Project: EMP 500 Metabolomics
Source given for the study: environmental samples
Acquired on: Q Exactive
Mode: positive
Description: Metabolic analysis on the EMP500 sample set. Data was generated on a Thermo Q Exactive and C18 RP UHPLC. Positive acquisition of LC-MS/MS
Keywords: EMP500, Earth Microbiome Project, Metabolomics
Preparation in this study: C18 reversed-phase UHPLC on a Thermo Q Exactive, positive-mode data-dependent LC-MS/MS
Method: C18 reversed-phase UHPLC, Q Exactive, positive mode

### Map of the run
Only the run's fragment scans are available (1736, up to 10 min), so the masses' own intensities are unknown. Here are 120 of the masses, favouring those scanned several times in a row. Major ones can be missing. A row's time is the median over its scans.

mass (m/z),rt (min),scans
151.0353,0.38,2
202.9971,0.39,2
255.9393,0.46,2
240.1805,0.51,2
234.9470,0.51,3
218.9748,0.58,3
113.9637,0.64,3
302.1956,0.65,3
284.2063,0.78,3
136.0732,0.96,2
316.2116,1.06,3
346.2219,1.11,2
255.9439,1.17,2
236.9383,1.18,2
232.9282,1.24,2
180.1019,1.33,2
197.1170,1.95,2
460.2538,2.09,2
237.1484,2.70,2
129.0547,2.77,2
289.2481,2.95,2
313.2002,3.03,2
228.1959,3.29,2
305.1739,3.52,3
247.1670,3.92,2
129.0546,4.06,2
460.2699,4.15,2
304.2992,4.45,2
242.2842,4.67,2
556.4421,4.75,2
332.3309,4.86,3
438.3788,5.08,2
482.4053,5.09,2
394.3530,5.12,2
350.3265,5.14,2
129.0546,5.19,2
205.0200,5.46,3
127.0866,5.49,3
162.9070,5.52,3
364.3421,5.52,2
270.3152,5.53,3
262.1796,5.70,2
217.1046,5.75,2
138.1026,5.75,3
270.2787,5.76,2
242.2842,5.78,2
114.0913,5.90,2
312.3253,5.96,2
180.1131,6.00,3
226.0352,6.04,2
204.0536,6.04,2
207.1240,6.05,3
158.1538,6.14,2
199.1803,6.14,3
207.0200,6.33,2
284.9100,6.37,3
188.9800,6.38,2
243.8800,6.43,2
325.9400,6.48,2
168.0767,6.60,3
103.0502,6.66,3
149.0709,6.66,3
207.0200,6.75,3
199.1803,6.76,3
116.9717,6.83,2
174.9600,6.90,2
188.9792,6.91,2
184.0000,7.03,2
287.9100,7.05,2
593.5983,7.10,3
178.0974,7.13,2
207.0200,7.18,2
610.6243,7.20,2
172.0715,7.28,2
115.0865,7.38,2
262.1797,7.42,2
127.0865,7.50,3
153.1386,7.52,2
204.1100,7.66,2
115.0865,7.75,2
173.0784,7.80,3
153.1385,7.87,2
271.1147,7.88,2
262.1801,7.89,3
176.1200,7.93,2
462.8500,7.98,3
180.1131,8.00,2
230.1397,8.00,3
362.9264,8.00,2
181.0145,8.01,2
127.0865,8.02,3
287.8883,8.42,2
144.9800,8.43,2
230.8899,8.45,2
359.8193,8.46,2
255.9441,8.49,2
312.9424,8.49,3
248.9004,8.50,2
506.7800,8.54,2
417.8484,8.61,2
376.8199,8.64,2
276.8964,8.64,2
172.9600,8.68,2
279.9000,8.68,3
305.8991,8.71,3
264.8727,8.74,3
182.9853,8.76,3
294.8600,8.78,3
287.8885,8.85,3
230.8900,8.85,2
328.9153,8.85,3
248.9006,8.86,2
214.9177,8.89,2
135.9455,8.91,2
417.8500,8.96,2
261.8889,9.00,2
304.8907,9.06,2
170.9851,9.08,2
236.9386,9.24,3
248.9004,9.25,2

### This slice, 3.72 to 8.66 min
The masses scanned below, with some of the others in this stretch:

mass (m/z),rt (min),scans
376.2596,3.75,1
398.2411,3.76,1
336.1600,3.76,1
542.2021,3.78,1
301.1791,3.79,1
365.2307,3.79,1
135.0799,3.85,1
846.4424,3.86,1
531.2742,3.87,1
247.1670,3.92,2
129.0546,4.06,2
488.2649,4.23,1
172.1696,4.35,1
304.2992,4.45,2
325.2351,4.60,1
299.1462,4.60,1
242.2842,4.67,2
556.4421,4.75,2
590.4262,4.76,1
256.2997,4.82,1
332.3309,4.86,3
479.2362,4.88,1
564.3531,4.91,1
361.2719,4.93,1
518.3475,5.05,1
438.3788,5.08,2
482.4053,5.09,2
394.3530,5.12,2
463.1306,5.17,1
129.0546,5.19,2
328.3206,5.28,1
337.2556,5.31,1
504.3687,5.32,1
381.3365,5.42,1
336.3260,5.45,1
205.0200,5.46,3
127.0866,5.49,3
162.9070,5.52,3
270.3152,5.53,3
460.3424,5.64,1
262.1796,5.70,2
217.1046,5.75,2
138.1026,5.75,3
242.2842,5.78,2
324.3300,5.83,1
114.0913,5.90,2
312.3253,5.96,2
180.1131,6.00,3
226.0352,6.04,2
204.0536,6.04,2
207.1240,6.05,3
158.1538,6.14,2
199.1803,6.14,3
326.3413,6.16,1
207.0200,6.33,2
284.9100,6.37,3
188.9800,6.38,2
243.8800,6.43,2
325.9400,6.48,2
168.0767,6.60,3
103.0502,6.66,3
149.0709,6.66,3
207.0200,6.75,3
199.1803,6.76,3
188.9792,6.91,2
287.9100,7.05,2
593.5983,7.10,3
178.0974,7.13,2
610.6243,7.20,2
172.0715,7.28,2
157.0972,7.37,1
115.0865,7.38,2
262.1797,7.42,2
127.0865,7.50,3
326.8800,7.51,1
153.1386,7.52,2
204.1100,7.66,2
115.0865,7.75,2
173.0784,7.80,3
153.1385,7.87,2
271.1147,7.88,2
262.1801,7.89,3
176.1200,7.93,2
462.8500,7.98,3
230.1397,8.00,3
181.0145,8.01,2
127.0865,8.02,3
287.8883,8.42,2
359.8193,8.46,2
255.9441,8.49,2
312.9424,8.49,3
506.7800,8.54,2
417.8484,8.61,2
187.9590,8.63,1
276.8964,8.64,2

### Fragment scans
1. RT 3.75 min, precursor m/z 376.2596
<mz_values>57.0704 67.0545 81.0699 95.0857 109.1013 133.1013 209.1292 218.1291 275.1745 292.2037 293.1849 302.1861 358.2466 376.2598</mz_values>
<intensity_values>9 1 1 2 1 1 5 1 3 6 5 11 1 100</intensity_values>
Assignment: [M+H]+ of C21H33N3O3, probably CC(C)(C)C(=O)Nc1cc(NC(=O)C(C)(C)C)cc(NC(=O)C(C)(C)C)c1. Confidence 0.74.
Peak assignments:
  57.0704 C4H9+ (*C(C)(C)C)
  67.0545 C5H7+
  81.0699 C6H9+
  95.0857 C7H11+
  109.1013 C8H13+
  133.1013 C10H13+
  209.1292 C11H17N2O2+
  218.1291 C12H16N3O+
  275.1745 C16H23N2O2+ (*c1cc(NC(=O)C(C)(C)C)cc(NC(=O)C(C)(C)C)c1)
  292.2037 C18H28O3+•
  293.1849 C16H25N2O3+ loss of C5H9N
  302.1861 C17H24N3O2+ loss of C4H10O
  376.2598 precursor
Candidates for C21H33N3O3 [M+H]+, with the chance of each:
  CC(C)(C)C(=O)Nc1cc(NC(=O)C(C)(C)C)cc(NC(=O)C(C)(C)C)c1: 0.74
  something else: 0.26

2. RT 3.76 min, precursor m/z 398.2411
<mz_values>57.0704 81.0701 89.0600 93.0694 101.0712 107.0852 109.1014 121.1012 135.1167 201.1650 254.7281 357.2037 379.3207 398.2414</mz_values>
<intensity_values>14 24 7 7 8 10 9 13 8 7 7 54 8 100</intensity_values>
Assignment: Elutes with scan 1, and together they fit one molecule, C21H33N3O3, as [M+H]+ there and [M+Na]+ here. [M+Na]+ of C21H33N3O3; best candidate, uncertain: CC(C)(C)C(=O)Nc1cc(NC(=O)C(C)(C)C)cc(NC(=O)C(C)(C)C)c1. Another ion of the same compound would help confirm this. Confidence 0.52.
Peak assignments:
  57.0704 C4H9+
  81.0701 C6H9+
  93.0694 C7H9+
  101.0712 C4H9N2O+
  107.0852 C8H11+
  109.1014 C8H13+
  121.1012 C9H13+
  135.1167 C10H15+
  357.2037 C18H28N3NaO3+•
  398.2414 precursor

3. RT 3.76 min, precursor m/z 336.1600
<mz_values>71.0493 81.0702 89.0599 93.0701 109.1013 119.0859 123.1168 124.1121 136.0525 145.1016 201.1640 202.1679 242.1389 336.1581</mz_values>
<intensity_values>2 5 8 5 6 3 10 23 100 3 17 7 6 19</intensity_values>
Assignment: Ranked ion formulas (unconfirmed): C21H22NO3+, score 0.86. If right, neutral C21H21NO3, [M+H]+. If C21H22NO3+: assigned product ions: 124.1121 C8H14N+, 123.1168 C9H15+, 109.1013 C8H13+, 93.0701 C7H9+, 81.0702 C6H9+.

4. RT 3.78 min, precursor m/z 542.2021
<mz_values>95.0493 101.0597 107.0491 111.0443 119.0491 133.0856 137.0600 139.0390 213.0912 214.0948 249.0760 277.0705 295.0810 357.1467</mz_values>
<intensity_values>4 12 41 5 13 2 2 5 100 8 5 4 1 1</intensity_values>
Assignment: Ranked ion formulas (unconfirmed): C28H32NO10+, score 0.85. If C28H32NO10+: peaks explained: 277.0705 C14H13O6+, 249.0760 C13H13O5+, 213.0912 C14H13O2+, 139.0390 C7H7O3+, 119.0491 C8H7O+, 111.0443 C6H7O2+, 107.0491 C7H7O+, 101.0597 C5H9O2+.

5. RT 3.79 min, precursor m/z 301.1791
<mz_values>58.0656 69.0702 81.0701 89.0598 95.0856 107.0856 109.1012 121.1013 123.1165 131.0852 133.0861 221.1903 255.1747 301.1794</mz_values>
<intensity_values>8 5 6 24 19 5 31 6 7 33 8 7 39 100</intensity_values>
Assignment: Ion C19H25O3+, likely [M+H]+ of C19H24O3; structure open. Confidence 0.82.
Peak assignments:
  69.0702 C5H9+
  81.0701 C6H9+
  95.0856 C7H11+
  107.0856 C8H11+
  109.1012 C8H13+
  121.1013 C9H13+
  123.1165 C9H15+
  131.0852 C10H11+
  255.1747 C18H23O+ loss of CH2O2
  301.1794 precursor
Candidates for C19H24O3 [M+H]+, with the chance of each:
  Angustanoic acid G, CC(=O)c1ccc2c(c1)CCC1C(C)(C(=O)O)CCCC21C: 0.38
  something else: 0.62

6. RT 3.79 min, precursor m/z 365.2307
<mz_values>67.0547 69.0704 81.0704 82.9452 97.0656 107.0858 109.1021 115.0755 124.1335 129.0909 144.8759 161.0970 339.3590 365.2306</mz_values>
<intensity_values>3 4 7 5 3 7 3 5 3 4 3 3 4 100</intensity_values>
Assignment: Best ion formula, uncertain: C21H33O5+. This scan alone may not settle the call. Confidence 0.80.
Peak assignments:
  67.0547 C5H7+
  69.0704 C5H9+
  81.0704 C6H9+
  97.0656 C6H9O+
  107.0858 C8H11+
  109.1021 C8H13+
  115.0755 C6H11O2+
  129.0909 C7H13O2+
  161.0970 C11H13O+
  365.2306 precursor

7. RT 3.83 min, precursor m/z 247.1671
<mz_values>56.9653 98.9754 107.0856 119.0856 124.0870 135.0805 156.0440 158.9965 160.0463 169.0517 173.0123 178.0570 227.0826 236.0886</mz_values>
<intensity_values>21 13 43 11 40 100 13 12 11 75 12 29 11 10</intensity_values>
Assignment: The ion is C12H19N6+. This scan alone may not settle the call. Much of the strong signal is not assigned to this ion.

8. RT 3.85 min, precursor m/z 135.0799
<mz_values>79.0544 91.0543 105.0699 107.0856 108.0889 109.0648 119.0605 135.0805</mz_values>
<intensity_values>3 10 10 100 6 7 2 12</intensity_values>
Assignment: Ion C9H11O+, likely [M+H]+ of C9H10O; structure open. Confidence 0.88. Likely class: Benzene and substituted derivatives.
Peak assignments:
  91.0543 C7H7+ loss of C2H4O
  105.0699 C8H9+ loss of CH2O
  107.0856 C8H11+ loss of CO
  109.0648 C7H9O+ loss of C2H2
  135.0805 precursor
Candidates for C9H10O [M+H]+, with the chance of each:
  3,4-Dimethylbenzaldehyde, Cc1ccc(C=O)cc1C: 0.15
  2,4-Dimethylbenzaldehyde, Cc1ccc(C=O)c(C)c1: 0.07
  3,5-Dimethylbenzaldehyde, Cc1cc(C)cc(C=O)c1: 0.04
  something else: 0.74

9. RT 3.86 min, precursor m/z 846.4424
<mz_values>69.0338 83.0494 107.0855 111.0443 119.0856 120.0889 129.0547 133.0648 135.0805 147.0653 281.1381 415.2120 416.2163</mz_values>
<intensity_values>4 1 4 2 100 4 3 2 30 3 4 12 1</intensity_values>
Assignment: Best ion formula, uncertain: C48H64NO12+. Another ion of the same compound would help confirm this. Confidence 0.71.
Peak assignments:
  107.0855 C8H11+
  119.0856 C9H11+
  135.0805 C9H11O+
  281.1381 C15H21O5+
  415.2120 C24H31O6+

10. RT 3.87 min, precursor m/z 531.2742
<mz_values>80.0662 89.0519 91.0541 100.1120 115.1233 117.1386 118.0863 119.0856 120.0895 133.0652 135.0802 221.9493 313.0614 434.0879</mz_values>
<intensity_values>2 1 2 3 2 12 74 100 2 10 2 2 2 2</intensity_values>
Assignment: Low-mass fragments fit 119.0856 C9H11+, 118.0863 C5H12NO2+, 117.1386 C6H17N2+. Ranked ion formulas (unconfirmed): C25H43N2O8S+, score 0.45.

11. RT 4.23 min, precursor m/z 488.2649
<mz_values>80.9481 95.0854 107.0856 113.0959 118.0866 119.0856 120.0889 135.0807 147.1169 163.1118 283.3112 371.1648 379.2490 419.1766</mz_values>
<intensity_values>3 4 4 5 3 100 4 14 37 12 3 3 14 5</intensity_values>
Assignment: Ranked ion formulas (unconfirmed): C27H38NO7+, score 0.64. If C27H38NO7+: assigned product ions: 379.2490 C22H35O5+, 163.1118 C11H15O+, 147.1169 C11H15+, 135.0807 C9H11O+, 119.0856 C9H11+, 113.0959 C7H13O+.

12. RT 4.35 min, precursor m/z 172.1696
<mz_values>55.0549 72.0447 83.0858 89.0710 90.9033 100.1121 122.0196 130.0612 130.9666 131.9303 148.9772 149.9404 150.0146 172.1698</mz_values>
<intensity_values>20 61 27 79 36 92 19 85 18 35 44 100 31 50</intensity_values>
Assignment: Ion C10H22NO+, likely [M+H]+ of C10H21NO; structure open. Much of the strong signal is not assigned to this ion.

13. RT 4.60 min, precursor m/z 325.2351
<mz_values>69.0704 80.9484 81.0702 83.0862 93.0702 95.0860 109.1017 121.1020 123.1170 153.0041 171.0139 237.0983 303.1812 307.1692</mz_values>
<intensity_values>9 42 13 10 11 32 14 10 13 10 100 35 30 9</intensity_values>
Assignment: Low-mass fragments fit 123.1170 C9H15+, 121.1020 C9H13+, 109.1017 C8H13+, 95.0860 C7H11+, 93.0702 C7H9+, 83.0862 C6H11+, 81.0702 C6H9+, 69.0704 C5H9+.

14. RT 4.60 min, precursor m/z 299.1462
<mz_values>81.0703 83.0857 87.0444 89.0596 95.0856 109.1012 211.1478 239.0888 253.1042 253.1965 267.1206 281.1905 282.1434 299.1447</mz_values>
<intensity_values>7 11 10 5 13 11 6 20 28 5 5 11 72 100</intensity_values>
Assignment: Mass differences fit C2H6O to 253.1042. Low-mass fragments fit 109.1012 C8H13+, 95.0856 C7H11+, 89.0596 C4H9O2+, 87.0444 C4H7O2+, 83.0857 C6H11+, 81.0703 C6H9+. Ranked ion formulas (unconfirmed): C19H23OS+, score 0.15.

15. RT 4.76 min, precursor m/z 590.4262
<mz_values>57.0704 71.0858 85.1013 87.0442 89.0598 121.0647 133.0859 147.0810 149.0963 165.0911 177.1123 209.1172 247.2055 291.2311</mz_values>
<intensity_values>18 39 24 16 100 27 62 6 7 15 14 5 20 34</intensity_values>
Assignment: Ion C31H60NO9+, likely [M+NH4]+ of C31H56O9; structure open. Confidence 0.98.
Peak assignments:
  57.0704 C4H9+
  71.0858 C5H11+
  85.1013 C6H13+
  87.0442 C4H7O2+
  121.0647 C8H9O+
  147.0810 C10H11O+
  149.0963 C10H13O+
  165.0911 C10H13O2+
  209.1172 C12H17O3+
  247.2055 C17H27O+
  291.2311 C19H31O2+
Candidates for C31H56O9 [M+NH4]+, with the chance of each:
  CCCCCCCCCc1ccc(OCCOCCOCCOCCOCCOCCOCCOCCO)cc1: 0.42
  CCCCCCC(C)(C)c1ccc(OCCOCCOCCOCCOCCOCCOCCOCCO)cc1: 0.07
  CCC(C)CCC(CC)c1ccc(OCCOCCOCCOCCOCCOCCOCCOCCO)cc1: 0.03
  something else: 0.48

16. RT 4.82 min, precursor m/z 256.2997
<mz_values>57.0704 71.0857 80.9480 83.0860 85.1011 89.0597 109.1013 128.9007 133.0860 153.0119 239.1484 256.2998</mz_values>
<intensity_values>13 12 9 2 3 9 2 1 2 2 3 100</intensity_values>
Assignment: The ion is C17H38N+. Confidence 1.00.
Peak assignments:
  57.0704 C4H9+
  71.0857 C5H11+
  83.0860 C6H11+
  85.1011 C6H13+
  256.2998 precursor

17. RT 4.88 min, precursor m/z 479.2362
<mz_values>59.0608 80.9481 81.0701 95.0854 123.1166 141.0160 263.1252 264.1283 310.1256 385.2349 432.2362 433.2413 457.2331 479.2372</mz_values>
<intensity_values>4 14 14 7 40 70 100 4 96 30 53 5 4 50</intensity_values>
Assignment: Ion C22H36N2NaO8+, likely [M+Na]+ of C22H36N2O8; structure open. Confidence 0.92. Likely class: Prenol lipids.
Peak assignments:
  81.0701 C6H9+
  95.0854 C7H11+
  123.1166 C9H15+
  141.0160 C4H6NaO4+
  263.1252 C13H20NaO4+
  310.1256 C13H21NNaO6+
  385.2349 C19H33N2O6+ loss of C3H3NaO2
  479.2372 precursor

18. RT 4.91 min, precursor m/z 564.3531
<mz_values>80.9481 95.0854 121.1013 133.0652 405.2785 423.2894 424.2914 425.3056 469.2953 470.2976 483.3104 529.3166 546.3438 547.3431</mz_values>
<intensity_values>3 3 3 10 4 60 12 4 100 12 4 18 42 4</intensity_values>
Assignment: Best ion formula, uncertain: C31H50NO8+. Confidence 0.82.
Peak assignments:
  133.0652 C9H9O+
  405.2785 C28H37O2+
  423.2894 C28H39O3+
  469.2953 C29H41O5+
  529.3166 C31H45O7+ loss of H2O + NH3
  546.3438 C31H48NO7+ loss of H2O

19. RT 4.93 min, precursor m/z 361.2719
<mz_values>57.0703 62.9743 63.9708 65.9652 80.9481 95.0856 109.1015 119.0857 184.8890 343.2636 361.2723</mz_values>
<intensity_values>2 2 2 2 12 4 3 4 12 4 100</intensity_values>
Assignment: Best ion formula, uncertain: C23H37O3+. This scan alone may not settle the call.

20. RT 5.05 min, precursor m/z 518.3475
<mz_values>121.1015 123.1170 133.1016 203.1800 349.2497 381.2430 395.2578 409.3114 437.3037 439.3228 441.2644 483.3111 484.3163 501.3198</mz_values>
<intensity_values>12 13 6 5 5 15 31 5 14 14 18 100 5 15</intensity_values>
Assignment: Ion C30H48NO6+, likely [M+NH4]+ of C30H44O6; structure open. Confidence 0.99.
Peak assignments:
  121.1015 C9H13+
  123.1170 C9H15+
  133.1016 C10H13+
  203.1800 C15H23+
  409.3114 C28H41O2+
  437.3037 C29H41O3+
  439.3228 C29H43O3+ loss of CH5NO3
  441.2644 C27H37O5+
  483.3111 C30H43O5+ loss of H2O + NH3
  501.3198 C30H45O6+ loss of NH3
Candidates for C30H44O6 [M+NH4]+, with the chance of each:
  Officinalic acid, CC1(C)CCCC2(C)C(C(=O)O)C3CCC45OC3(CC12)OC(=O)C4C1(C)CCCC(C)(C)C1CC5=O: 0.21
  something else: 0.79

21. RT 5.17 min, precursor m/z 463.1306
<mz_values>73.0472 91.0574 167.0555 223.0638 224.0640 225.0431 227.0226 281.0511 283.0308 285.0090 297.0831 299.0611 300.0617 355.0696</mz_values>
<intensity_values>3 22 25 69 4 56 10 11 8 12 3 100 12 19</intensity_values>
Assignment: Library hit: OC(=O)C1Cc2cccc(S(=O)(=O)N3C(C)CN(c4ccc(OC(F)(F)F)cc4)CC3C)c2C1; C23H25F3N2O5S; [M+H-2H2O]+. Regioisomers cannot be ruled out by MS2.
Peak assignments:
  91.0574 C4H11S+
  299.0611 C16H13NO3S+•
  355.0696 C19H10F3N2O2+

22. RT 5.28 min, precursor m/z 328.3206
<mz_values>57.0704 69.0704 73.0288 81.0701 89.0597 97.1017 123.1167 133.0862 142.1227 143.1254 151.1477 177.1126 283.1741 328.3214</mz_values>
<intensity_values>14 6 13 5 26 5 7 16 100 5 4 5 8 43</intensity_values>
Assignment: Best ion formula, uncertain: C20H42NO2+. Confidence 0.82.
Peak assignments:
  57.0704 C4H9+
  69.0704 C5H9+
  73.0288 C3H5O2+
  81.0701 C6H9+
  97.1017 C7H13+
  123.1167 C9H15+
  142.1227 C8H16NO+
  151.1477 C11H19+
  328.3214 precursor

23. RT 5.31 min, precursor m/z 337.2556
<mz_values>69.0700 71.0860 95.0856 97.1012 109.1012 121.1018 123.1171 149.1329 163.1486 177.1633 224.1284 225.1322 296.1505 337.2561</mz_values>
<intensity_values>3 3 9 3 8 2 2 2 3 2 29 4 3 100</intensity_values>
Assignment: Low-mass fragments fit 163.1486 C12H19+, 149.1329 C11H17+, 123.1171 C9H15+, 121.1018 C9H13+, 109.1012 C8H13+, 97.1012 C7H13+, 95.0856 C7H11+, 71.0860 C5H11+, 69.0700 C5H9+.

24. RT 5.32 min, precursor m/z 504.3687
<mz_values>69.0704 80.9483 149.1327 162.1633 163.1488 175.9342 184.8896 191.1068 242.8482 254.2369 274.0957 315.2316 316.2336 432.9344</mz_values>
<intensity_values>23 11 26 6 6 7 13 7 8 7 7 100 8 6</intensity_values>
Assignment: The ion is C30H50NO5+. Confidence 0.95.
Peak assignments:
  69.0704 C5H9+
  149.1327 C11H17+
  163.1488 C12H19+
  191.1068 C12H15O2+
  315.2316 C21H31O2+

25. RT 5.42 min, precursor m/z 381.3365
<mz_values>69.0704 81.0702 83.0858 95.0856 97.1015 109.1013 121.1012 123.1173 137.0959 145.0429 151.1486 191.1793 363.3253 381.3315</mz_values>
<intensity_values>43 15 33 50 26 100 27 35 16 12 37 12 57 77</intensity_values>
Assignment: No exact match. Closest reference: FA 22:1 ([M+H]+ 339.3258), shifted by +42.0106 (+C2H2O). Ion C24H45O3+, neutral C24H44O3. The scaffold is a hypothesis.
Peak assignments:
  69.0704 C5H9+
  81.0702 C6H9+
  83.0858 C6H11+
  95.0856 C7H11+
  97.1015 C7H13+
  109.1013 C8H13+
  121.1012 C9H13+
  123.1173 C9H15+
  137.0959 C9H13O+
  151.1486 C11H19+
  191.1793 C14H23+
  363.3253 C24H43O2+ loss of H2O

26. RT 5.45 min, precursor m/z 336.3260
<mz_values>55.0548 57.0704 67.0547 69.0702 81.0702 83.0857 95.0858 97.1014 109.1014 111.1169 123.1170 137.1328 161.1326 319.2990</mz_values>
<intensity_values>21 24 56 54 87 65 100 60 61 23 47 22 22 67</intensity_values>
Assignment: The ion is C22H42NO+. Confidence 0.99.
Peak assignments:
  55.0548 C4H7+
  57.0704 C4H9+
  67.0547 C5H7+
  69.0702 C5H9+
  81.0702 C6H9+
  83.0857 C6H11+
  95.0858 C7H11+
  97.1014 C7H13+
  109.1014 C8H13+
  111.1169 C8H15+
  123.1170 C9H15+
  137.1328 C10H17+
  161.1326 C12H17+
  319.2990 C22H39O+ loss of NH3

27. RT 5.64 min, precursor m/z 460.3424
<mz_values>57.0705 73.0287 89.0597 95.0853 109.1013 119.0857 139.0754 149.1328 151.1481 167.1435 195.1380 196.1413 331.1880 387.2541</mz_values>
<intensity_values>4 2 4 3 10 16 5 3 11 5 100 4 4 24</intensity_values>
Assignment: The ion is C28H46NO4+. Confidence 0.93.
Peak assignments:
  109.1013 C8H13+
  119.0857 C9H11+
  139.0754 C8H11O2+
  151.1481 C11H19+
  167.1435 C11H19O+
  195.1380 C12H19O2+
  387.2541 C24H35O4+ loss of C4H11N

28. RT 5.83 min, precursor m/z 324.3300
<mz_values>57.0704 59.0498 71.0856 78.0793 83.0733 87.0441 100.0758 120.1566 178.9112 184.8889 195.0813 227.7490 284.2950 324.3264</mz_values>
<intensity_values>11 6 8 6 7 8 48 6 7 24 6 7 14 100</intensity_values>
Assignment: Low-mass fragments fit 100.0758 C5H10NO+, 87.0441 C4H7O2+, 71.0856 C5H11+, 59.0498 C3H7O+, 57.0704 C4H9+.

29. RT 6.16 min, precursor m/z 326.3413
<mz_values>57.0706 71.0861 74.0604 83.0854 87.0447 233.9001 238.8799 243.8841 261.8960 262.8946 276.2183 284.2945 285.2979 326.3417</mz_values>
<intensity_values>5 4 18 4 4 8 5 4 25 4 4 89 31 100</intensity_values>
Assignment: The ion is C21H44NO+. Confidence 0.93.
Peak assignments:
  57.0706 C4H9+
  71.0861 C5H11+
  74.0604 C3H8NO+
  83.0854 C6H11+
  284.2945 C18H38NO+ loss of C3H6
  326.3417 precursor
Candidates for C21H43NO [M+H]+, with the chance of each:
  N-propyloctadecanamide, CCCCCCCCCCCCCCCCCC(=O)NCCC: 0.12
  N-propan-2-yloctadecanamide, CCCCCCCCCCCCCCCCCC(=O)NC(C)C: 0.03
  something else: 0.85

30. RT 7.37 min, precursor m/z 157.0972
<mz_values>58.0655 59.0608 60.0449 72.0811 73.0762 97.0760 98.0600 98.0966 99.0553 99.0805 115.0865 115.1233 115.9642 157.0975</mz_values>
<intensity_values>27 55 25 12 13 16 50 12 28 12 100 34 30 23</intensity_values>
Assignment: The ion is C7H13N2O2+. Confidence 0.99.
Peak assignments:
  58.0655 C3H8N+ loss of C4H5NO2
  59.0608 C2H7N2+ loss of C5H6O2
  60.0449 C2H6NO+ loss of C5H7NO
  72.0811 C4H10N+ loss of C3H3NO2
  73.0762 C3H9N2+ loss of C4H4O2
  97.0760 C5H9N2+ loss of C2H4O2
  98.0600 C5H8NO+ loss of C2H5NO
  98.0966 C6H12N+ loss of CHNO2
  99.0553 C4H7N2O+ loss of C3H6O
  99.0805 C6H11O+ loss of CH2N2O
  115.0865 C5H11N2O+ loss of C2H2O
  157.0975 precursor

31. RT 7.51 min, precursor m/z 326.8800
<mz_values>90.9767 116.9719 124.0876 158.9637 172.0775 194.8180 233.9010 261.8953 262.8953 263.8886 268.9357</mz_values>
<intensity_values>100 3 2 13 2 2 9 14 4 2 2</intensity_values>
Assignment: Reads as inorganic or metal-containing ion. Confidence 0.80.

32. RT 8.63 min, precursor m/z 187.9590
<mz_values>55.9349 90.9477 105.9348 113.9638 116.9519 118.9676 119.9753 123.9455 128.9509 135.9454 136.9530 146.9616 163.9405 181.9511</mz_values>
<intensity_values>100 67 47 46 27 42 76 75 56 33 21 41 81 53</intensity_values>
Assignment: Reads as inorganic or metal-containing ion. Confidence 0.80.

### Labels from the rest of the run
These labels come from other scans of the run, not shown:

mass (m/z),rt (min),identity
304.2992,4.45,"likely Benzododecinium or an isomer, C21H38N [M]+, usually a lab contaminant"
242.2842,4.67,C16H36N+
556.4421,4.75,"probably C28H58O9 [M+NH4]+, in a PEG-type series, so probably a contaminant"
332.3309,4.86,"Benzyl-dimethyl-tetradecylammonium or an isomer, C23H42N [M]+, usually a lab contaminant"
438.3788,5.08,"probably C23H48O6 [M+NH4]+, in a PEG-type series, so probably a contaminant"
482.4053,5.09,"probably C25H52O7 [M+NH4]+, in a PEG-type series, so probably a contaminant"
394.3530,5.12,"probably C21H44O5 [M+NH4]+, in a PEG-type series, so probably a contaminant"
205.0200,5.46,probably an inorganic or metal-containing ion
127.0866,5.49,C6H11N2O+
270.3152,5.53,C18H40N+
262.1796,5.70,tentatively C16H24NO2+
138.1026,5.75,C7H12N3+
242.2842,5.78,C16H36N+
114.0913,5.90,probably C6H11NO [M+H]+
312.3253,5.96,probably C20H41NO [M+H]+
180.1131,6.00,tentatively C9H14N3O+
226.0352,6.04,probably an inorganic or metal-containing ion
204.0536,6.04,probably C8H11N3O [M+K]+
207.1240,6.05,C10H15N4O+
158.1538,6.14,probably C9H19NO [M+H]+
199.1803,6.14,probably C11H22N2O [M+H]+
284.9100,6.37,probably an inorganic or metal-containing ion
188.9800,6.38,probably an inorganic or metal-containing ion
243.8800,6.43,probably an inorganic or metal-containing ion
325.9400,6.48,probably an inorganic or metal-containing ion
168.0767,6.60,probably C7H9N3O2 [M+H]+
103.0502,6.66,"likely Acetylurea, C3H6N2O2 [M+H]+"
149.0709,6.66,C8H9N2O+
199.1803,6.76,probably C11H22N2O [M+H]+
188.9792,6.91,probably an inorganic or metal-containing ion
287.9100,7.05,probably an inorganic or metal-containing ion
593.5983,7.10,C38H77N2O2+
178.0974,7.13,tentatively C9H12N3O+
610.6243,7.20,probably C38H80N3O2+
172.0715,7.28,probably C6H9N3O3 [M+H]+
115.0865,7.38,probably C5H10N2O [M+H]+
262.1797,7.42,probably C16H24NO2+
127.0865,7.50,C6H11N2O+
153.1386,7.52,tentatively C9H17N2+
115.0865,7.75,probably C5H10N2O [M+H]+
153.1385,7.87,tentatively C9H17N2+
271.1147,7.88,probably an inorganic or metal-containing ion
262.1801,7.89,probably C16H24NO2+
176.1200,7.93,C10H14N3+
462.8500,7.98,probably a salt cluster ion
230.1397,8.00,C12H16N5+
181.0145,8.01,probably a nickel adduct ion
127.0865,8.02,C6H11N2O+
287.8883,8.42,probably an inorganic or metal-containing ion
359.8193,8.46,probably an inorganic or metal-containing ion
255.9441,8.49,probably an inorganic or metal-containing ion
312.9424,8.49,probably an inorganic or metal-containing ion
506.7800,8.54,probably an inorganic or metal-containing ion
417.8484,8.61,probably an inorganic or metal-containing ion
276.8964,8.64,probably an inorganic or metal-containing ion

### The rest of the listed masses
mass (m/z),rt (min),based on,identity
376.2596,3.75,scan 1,"likely CC(C)(C)C(=O)Nc1cc(NC(=O)C(C)(C)C)cc(NC(=O)C(C)(C)C)c1, C21H33N3O3 [M+H]+, usually a lab contaminant"
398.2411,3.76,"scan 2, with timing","probably [M+Na]+ of the molecule that gives 376.2596 (C21H33N3O3), usually a lab contaminant"
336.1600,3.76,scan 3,unassigned
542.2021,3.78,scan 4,unassigned
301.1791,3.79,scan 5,probably C19H24O3 [M+H]+
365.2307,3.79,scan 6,tentatively C21H33O5+
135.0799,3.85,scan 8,probably C9H10O [M+H]+
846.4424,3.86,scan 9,tentatively C48H64NO12+
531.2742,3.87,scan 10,unassigned
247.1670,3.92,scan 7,probably C12H19N6+ (the spectrum may be mixed)
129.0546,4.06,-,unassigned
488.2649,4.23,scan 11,unassigned
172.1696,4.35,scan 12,probably C10H21NO [M+H]+ (the spectrum may be mixed)
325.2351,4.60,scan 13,unassigned
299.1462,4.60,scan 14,unassigned
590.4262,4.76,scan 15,"probably C31H56O9 [M+NH4]+, in a PEG-type series, so probably a contaminant"
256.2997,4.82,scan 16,C17H38N+
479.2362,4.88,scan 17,probably C22H36N2O8 [M+Na]+
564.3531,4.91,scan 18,tentatively C31H50NO8+
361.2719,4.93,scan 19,tentatively C23H37O3+
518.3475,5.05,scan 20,probably C30H44O6 [M+NH4]+
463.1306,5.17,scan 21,"putatively CC1CN(c2ccc(OC(F)(F)F)cc2)CC(C)N1S(=O)(=O)c1cccc2c1CC(C(=O)O)C2, C23H25F3N2O5S [M+H-2H2O]+"
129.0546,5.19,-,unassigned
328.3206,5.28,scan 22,tentatively C20H42NO2+
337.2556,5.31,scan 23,unassigned
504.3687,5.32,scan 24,C30H50NO5+
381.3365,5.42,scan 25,probably C24H44O3 [M+H]+
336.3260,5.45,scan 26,C22H42NO+
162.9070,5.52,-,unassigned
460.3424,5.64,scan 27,C28H46NO4+
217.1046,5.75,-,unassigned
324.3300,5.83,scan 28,unassigned
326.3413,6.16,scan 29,C21H44NO+
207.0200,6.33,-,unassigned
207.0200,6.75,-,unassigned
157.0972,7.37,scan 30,C7H13N2O2+
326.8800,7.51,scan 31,probably an inorganic or metal-containing ion
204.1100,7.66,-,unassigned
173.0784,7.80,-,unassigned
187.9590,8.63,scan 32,probably an inorganic or metal-containing ion

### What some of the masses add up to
- At 3.75 min, 2 masses probably come from one molecule, likely CC(C)(C)C(=O)Nc1cc(NC(=O)C(C)(C)C)cc(NC(=O)C(C)(C)C)c1 (C21H33N3O3), usually a lab contaminant: 376.2596 [M+H]+ and 398.2411 [M+Na]+.